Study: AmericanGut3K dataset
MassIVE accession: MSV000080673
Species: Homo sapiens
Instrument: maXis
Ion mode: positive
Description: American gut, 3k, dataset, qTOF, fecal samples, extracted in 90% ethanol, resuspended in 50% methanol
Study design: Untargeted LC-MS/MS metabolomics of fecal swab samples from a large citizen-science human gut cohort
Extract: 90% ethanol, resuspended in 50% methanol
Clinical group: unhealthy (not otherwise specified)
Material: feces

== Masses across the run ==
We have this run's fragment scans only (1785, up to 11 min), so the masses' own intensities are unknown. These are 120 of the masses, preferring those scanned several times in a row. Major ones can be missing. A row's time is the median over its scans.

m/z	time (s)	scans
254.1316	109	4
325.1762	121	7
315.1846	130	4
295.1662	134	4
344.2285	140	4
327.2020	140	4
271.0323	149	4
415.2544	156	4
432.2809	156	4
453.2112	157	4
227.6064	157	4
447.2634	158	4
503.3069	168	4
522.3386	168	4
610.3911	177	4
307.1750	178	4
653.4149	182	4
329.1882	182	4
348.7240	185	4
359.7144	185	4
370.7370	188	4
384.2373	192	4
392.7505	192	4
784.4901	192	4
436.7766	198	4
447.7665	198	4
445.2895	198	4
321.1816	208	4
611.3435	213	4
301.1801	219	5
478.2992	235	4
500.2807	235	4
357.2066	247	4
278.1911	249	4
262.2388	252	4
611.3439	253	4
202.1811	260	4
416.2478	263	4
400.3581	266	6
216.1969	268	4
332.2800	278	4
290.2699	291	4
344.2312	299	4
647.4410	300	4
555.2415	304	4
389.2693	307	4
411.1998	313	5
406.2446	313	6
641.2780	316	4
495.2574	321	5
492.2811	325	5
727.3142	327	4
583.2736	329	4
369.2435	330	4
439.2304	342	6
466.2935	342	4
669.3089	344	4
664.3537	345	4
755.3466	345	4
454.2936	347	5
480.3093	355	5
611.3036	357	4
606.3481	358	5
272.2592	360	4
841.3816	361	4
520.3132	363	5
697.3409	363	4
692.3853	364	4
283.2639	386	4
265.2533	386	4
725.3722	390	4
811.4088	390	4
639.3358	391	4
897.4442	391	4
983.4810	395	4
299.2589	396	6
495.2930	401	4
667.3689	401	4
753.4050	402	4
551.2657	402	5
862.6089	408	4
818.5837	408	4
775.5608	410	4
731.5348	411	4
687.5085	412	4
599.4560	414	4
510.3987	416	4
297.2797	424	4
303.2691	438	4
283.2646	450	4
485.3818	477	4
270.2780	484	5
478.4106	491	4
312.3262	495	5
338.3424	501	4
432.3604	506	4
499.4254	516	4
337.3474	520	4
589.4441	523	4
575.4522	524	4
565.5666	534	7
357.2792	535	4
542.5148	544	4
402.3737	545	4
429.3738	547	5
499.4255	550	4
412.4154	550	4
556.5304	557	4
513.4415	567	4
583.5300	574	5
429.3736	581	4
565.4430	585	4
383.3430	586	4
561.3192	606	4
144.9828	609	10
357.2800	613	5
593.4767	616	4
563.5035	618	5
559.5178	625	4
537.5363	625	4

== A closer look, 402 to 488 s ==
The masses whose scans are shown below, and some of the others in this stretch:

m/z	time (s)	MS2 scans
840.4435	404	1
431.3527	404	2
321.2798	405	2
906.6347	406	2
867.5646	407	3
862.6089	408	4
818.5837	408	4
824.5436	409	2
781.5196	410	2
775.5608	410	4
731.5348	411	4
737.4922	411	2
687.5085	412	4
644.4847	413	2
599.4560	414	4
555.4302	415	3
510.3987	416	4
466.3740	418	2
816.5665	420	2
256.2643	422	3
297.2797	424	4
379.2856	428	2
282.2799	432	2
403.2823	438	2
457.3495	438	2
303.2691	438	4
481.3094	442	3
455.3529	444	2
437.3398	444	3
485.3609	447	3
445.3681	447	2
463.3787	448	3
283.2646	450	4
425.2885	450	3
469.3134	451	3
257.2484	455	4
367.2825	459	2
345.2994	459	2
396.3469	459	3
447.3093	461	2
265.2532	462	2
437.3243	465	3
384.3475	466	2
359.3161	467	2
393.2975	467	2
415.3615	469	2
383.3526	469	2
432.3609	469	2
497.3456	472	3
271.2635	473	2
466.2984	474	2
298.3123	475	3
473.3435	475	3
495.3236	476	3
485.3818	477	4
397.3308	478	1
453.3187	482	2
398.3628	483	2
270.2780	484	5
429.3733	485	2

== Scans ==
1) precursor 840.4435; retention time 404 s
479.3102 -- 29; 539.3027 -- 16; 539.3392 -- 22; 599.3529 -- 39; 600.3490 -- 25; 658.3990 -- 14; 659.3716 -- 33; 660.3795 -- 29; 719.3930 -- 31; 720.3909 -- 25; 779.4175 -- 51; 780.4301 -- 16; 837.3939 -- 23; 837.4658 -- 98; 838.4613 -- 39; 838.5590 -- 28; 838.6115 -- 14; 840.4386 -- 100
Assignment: Ion formula probably C41H68NaO16+. What was isolated is the M+1 isotope of that ion. (p = 0.71)

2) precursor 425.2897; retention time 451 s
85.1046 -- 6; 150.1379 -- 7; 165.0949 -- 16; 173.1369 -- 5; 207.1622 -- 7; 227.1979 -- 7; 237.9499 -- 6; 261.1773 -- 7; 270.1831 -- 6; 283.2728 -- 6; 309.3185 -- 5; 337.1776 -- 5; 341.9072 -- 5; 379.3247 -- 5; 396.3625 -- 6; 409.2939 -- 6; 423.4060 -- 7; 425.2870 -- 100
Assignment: Ion formula probably C22H42NaO6+. A better scan would help confirm this.

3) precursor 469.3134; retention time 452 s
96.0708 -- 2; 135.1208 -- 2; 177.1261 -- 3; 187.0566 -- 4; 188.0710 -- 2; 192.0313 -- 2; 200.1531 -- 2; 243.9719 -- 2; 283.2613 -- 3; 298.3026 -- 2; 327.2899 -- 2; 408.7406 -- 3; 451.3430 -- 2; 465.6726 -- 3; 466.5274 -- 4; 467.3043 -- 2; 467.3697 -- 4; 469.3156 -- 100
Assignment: Ion formula probably C26H45O7+. A better scan would help confirm this.

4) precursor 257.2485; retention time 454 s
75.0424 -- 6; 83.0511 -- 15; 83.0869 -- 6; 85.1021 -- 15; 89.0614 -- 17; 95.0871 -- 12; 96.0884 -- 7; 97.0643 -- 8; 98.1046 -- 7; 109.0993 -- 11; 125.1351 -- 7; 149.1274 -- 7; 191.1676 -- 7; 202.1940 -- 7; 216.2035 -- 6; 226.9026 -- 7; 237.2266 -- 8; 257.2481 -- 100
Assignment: Ion formula probably C16H33O2+. A better scan would help confirm this.

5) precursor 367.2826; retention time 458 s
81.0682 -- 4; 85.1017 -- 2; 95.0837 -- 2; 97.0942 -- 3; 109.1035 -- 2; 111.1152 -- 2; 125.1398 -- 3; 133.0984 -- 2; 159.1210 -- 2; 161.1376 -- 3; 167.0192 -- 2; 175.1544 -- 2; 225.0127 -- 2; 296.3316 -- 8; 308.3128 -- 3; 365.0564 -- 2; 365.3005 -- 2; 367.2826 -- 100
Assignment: Ion formula probably C20H40NaO4+. A better scan would help confirm this.

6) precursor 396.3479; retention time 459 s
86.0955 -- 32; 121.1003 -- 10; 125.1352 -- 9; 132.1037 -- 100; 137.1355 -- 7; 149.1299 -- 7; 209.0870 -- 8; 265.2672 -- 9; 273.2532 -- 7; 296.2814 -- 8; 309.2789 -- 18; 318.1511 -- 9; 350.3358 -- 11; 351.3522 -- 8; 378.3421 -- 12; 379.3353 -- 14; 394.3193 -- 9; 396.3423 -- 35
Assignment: Composition C24H46NO3+; not identified further. Some main peaks are unassigned, so the spectrum may be mixed.

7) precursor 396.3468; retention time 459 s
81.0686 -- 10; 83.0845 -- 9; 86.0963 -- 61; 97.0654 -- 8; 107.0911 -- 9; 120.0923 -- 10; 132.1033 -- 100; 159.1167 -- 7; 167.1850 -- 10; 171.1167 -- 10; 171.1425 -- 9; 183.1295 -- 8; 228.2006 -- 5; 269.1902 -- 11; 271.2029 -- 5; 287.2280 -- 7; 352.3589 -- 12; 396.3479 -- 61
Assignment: Composition C24H46NO3+; not identified further.

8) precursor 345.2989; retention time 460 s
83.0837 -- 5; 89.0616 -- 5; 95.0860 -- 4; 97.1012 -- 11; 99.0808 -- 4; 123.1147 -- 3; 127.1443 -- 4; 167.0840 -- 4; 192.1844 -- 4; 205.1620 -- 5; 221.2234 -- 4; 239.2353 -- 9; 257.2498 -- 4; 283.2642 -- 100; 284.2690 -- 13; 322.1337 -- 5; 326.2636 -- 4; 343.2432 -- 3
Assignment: Tentatively 2-(2-hydroxyethoxy)ethyl hexadecanoate, CCCCCCCCCCCCCCCC(=O)OCCOCCO or a related isomer (C20H40O4, [M+H]+). (p = 0.61). Class: Fatty Acyls. A better scan would help confirm this.
Peaks: 283.2642: C18H35O2+ (loss of C2H6O2); 239.2353: C16H31O+ (loss of C4H10O3); 99.0808: C6H11O+; 97.1012: C7H13+; 95.0860: C7H11+

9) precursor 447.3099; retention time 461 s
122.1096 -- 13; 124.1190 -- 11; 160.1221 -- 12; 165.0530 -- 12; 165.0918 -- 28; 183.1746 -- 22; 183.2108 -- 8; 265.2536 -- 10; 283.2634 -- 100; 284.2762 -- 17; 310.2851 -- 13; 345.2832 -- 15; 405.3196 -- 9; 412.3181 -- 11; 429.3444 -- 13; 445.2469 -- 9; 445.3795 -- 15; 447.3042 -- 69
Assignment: Unassigned.

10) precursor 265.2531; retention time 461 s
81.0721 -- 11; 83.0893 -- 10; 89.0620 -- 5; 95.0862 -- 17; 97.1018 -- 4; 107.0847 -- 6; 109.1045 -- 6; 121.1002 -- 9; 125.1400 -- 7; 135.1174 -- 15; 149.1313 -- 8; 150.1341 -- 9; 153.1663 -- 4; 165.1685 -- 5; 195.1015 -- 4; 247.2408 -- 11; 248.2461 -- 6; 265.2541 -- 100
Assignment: Formula candidates: C18H33O+ 0.88. Assuming C18H33O+: fragments: 247.2408 C18H31+, 149.1313 C11H17+, 135.1174 C10H15+, 121.1002 C9H13+, 107.0847 C8H11+, 97.1018 C7H13+, 95.0862 C7H11+.

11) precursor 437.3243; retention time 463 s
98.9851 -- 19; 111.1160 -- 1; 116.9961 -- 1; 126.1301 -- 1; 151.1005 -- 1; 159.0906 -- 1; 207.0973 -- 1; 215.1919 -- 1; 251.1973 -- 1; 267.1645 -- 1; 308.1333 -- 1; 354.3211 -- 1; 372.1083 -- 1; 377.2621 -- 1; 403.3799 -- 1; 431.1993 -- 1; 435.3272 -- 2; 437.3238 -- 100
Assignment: Ion formula probably C24H46NaO5+. This ion alone may not settle the call.

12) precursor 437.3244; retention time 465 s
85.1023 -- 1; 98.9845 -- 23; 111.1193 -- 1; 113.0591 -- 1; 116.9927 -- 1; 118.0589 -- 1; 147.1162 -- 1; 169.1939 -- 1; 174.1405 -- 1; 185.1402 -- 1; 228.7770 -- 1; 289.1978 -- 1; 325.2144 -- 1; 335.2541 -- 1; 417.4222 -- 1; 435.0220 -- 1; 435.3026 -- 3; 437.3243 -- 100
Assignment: Ion formula probably C24H46NaO5+. This ion alone may not settle the call. (p = 0.63).
Peaks: 437.3243: C24H46NaO5+ (precursor); 335.2541: C19H36NaO3+ (loss of C5H10O2); 147.1162: C11H15+

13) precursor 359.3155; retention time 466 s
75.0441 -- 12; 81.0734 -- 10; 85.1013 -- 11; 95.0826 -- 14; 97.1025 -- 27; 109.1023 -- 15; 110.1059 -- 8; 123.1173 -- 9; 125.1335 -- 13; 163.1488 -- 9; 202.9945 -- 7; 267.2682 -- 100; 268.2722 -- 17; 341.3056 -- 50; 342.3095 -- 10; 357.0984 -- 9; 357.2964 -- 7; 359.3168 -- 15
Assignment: Likely formula C21H42O4 ([M+H]+, ion C21H43O4+). A better scan would help confirm this. (p = 0.87).
Peaks: 359.3168: C21H43O4+ (precursor); 341.3056: C21H41O3+ (loss of H2O); 267.2682: C18H35O+ (loss of C3H8O3); 163.1488: C12H19+; 123.1173: C9H15+; 85.1013: C6H13+; 75.0441: C3H7O2+

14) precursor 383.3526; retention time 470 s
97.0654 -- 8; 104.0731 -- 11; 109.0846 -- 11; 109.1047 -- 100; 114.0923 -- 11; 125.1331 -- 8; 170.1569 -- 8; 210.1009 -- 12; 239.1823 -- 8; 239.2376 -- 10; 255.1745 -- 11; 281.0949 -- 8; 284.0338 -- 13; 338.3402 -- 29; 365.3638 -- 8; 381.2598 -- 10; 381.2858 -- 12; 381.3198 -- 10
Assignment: Composition C24H47O3+; not identified further. A better scan would help confirm this. Some main peaks are unassigned, so the spectrum may be mixed.

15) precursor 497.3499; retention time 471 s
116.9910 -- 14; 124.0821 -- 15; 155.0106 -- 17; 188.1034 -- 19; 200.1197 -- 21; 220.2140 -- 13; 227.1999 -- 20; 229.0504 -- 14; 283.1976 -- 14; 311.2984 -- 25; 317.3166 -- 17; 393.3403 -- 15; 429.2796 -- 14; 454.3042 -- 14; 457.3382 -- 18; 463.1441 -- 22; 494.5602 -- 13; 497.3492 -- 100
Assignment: Ion formula probably C28H49O7+. A better scan would help confirm this. Some main peaks are unassigned, so the spectrum may be mixed.

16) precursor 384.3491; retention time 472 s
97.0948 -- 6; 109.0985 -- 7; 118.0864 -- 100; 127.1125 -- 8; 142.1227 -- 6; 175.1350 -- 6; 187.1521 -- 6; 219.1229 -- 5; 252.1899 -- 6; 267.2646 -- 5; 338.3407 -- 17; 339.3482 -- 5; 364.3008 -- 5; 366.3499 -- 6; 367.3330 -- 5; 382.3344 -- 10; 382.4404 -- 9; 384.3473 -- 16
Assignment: Likely formula C23H45NO3 ([M+H]+, ion C23H46NO3+). (p = 0.75). Class: Carboxylic acids and derivatives.
Peaks: 384.3473: C23H46NO3+ (precursor); 338.3407: C22H44NO+ (loss of CH2O2); 142.1227: C8H16NO+; 127.1125: C8H15O+; 118.0864: C5H12NO2+

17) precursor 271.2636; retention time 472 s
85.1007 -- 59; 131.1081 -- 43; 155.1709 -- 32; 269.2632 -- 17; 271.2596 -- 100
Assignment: Composition C17H35O2+; not identified further. A better scan would help confirm this.

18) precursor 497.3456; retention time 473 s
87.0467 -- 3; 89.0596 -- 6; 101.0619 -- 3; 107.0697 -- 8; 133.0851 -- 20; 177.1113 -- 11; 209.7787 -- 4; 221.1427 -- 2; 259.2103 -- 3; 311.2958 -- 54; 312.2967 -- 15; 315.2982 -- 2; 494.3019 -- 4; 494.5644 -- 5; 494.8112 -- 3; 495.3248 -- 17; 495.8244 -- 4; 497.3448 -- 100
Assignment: Ion formula probably C26H50NaO7+. This ion alone may not settle the call. (p = 0.75).
Peaks: 497.3448: C26H50NaO7+ (precursor); 311.2958: C20H39O2+ (loss of C6H11NaO5); 107.0697: C4H11O3+

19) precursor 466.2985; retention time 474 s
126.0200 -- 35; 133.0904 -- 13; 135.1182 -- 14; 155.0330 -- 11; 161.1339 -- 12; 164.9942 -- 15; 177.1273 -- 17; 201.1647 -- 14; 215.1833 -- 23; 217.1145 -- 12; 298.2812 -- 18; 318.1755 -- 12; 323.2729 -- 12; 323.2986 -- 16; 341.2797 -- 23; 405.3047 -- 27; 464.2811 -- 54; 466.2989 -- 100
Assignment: Ion formula probably C26H44NO4S+. A better scan would help confirm this.

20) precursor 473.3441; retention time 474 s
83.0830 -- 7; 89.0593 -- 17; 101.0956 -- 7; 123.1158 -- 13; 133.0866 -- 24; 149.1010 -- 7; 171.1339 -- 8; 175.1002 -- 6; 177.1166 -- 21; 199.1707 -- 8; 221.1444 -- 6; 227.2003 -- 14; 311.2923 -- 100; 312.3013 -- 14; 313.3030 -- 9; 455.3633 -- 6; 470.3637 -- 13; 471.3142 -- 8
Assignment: Ion formula probably C26H49O7+. A better scan would help confirm this. (p = 0.73).
Peaks: 311.2923: C20H39O2+ (loss of C6H10O5); 227.2003: C14H27O2+; 123.1158: C9H15+; 101.0956: C6H13O+
Chance of each structure for C26H48O7 [M+H]+: 0.27 2,2-dicyclohexyl-1,4,7,10,13,16,19-heptaoxacyclohenicosane, C1CCC(C2(C3CCCCC3)COCCOCCOCCOCCOCCOCCO2)CC1; 0.73 something else

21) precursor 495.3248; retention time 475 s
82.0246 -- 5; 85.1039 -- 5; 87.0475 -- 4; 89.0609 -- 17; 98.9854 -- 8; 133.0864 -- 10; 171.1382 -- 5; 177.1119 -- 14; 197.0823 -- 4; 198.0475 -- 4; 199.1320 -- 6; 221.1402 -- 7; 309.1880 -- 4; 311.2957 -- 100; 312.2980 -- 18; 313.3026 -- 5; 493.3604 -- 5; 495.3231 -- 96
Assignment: By mass alone: 171.1382 C10H19O2+, 133.0864 C6H13O3+.

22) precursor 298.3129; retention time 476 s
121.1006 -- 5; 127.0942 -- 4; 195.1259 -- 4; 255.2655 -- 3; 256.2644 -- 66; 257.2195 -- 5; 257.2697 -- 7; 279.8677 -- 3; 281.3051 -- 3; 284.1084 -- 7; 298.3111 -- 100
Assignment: Losses from the precursor: C3H6 to 256.2644.

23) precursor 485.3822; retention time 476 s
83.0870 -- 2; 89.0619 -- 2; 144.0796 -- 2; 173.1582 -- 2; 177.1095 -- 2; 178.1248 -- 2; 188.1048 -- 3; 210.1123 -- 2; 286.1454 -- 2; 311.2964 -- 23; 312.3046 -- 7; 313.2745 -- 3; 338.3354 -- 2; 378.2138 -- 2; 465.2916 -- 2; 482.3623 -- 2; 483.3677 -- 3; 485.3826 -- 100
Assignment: Ion formula probably C28H53O6+. A better scan would help confirm this.

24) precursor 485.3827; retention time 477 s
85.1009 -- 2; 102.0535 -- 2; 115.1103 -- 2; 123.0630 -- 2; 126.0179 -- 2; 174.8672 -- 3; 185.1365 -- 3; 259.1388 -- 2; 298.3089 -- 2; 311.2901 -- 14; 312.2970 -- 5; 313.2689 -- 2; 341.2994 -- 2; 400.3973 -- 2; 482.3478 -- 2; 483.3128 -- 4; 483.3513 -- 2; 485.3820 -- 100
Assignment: Ion formula probably C28H53O6+. A better scan would help confirm this.

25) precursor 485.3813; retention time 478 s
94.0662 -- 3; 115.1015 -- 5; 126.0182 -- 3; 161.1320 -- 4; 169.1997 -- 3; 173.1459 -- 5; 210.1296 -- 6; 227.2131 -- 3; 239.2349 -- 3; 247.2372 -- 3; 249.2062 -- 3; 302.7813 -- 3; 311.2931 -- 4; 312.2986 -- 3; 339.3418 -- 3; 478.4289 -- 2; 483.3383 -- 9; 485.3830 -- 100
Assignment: Ion formula probably C28H53O6+. A better scan would help confirm this.

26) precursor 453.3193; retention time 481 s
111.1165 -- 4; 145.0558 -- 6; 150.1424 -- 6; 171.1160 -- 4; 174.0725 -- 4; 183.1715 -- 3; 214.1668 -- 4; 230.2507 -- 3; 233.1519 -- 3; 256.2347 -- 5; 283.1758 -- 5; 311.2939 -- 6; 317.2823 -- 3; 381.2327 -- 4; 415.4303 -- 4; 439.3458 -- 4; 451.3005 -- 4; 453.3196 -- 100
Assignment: Ion formula probably C24H46NaO6+. A better scan would help confirm this.

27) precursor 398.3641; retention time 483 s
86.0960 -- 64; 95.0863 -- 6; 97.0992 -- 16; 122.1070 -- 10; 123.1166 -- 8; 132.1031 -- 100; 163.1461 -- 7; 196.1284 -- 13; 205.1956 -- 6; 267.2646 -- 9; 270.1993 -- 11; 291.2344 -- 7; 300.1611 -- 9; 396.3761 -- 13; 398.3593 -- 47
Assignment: Composition C24H48NO3+; not identified further. A better scan would help confirm this.

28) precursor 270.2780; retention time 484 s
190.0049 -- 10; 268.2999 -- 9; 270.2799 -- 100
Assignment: Ion formula probably C17H36NO+. A better scan would help confirm this.

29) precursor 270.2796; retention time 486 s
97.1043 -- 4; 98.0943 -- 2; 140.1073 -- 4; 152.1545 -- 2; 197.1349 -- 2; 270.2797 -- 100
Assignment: Ion formula probably C17H36NO+.

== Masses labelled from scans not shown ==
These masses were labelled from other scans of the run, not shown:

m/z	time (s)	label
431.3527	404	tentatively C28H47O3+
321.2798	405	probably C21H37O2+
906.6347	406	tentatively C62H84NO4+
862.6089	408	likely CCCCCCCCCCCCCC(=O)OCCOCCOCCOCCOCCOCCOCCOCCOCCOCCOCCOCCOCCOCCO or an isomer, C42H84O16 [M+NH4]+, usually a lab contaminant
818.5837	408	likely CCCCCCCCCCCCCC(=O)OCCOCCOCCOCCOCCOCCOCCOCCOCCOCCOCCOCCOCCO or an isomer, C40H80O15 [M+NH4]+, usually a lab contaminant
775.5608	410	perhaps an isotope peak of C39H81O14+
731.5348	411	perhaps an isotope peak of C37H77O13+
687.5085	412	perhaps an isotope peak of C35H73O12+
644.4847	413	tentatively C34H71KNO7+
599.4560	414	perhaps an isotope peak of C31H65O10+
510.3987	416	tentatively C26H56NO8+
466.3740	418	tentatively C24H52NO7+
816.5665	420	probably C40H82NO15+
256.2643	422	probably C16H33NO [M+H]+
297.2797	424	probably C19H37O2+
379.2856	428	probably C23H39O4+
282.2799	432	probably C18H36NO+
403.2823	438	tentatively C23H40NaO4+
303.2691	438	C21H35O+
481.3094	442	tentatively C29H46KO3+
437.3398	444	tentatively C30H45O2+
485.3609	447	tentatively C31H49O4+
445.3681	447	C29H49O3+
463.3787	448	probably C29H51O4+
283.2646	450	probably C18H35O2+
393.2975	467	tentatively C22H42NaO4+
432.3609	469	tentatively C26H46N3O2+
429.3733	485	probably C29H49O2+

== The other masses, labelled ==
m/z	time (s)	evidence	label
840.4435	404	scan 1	perhaps an isotope peak of C41H68NaO16+
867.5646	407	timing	probably [M+Na]+ of the molecule that gives 862.6089 (C42H84O16), usually a lab contaminant
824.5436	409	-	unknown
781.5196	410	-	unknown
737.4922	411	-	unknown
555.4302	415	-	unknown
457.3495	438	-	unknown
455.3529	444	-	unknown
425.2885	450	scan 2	tentatively C22H42NaO6+
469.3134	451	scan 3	tentatively C26H45O7+
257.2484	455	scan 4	tentatively C16H33O2+
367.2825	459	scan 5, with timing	probably [M+Na]+ of the molecule that gives 345.2994 (tentatively 2-(2-hydroxyethoxy)ethyl hexadecanoate or an isomer), usually a lab contaminant
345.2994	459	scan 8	tentatively 2-(2-hydroxyethoxy)ethyl hexadecanoate or an isomer, C20H40O4 [M+H]+, usually a lab contaminant
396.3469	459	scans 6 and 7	probably C24H46NO3+ (the spectrum may be mixed)
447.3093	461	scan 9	unknown
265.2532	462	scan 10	unknown
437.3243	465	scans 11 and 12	tentatively C24H46NaO5+
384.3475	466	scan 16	probably C23H45NO3 [M+H]+
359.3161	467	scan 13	probably C21H42O4 [M+H]+
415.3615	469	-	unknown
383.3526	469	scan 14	probably C24H47O3+ (the spectrum may be mixed)
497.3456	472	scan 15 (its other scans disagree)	tentatively C28H49O7+ (the spectrum may be mixed)
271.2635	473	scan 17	probably C17H35O2+
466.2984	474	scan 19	tentatively C26H44NO4S+
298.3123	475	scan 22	unknown
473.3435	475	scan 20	tentatively C26H49O7+
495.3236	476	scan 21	unknown
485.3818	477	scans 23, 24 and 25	tentatively C28H53O6+
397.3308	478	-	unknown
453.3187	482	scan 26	tentatively C24H46NaO6+
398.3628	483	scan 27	probably C24H48NO3+
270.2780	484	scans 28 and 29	tentatively C17H36NO+

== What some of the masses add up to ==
- At 408 s, 2 masses probably come from one molecule, likely CCCCCCCCCCCCCC(=O)OCCOCCOCCOCCOCCOCCOCCOCCOCCOCCOCCOCCOCCOCCO or an isomer (C42H84O16), usually a lab contaminant: 862.6089 [M+NH4]+ and 867.5646 [M+Na]+.
- At 459 s, 2 masses probably come from one molecule, tentatively 2-(2-hydroxyethoxy)ethyl hexadecanoate or an isomer (C20H40O4), usually a lab contaminant: 345.2994 [M+H]+ and 367.2825 [M+Na]+.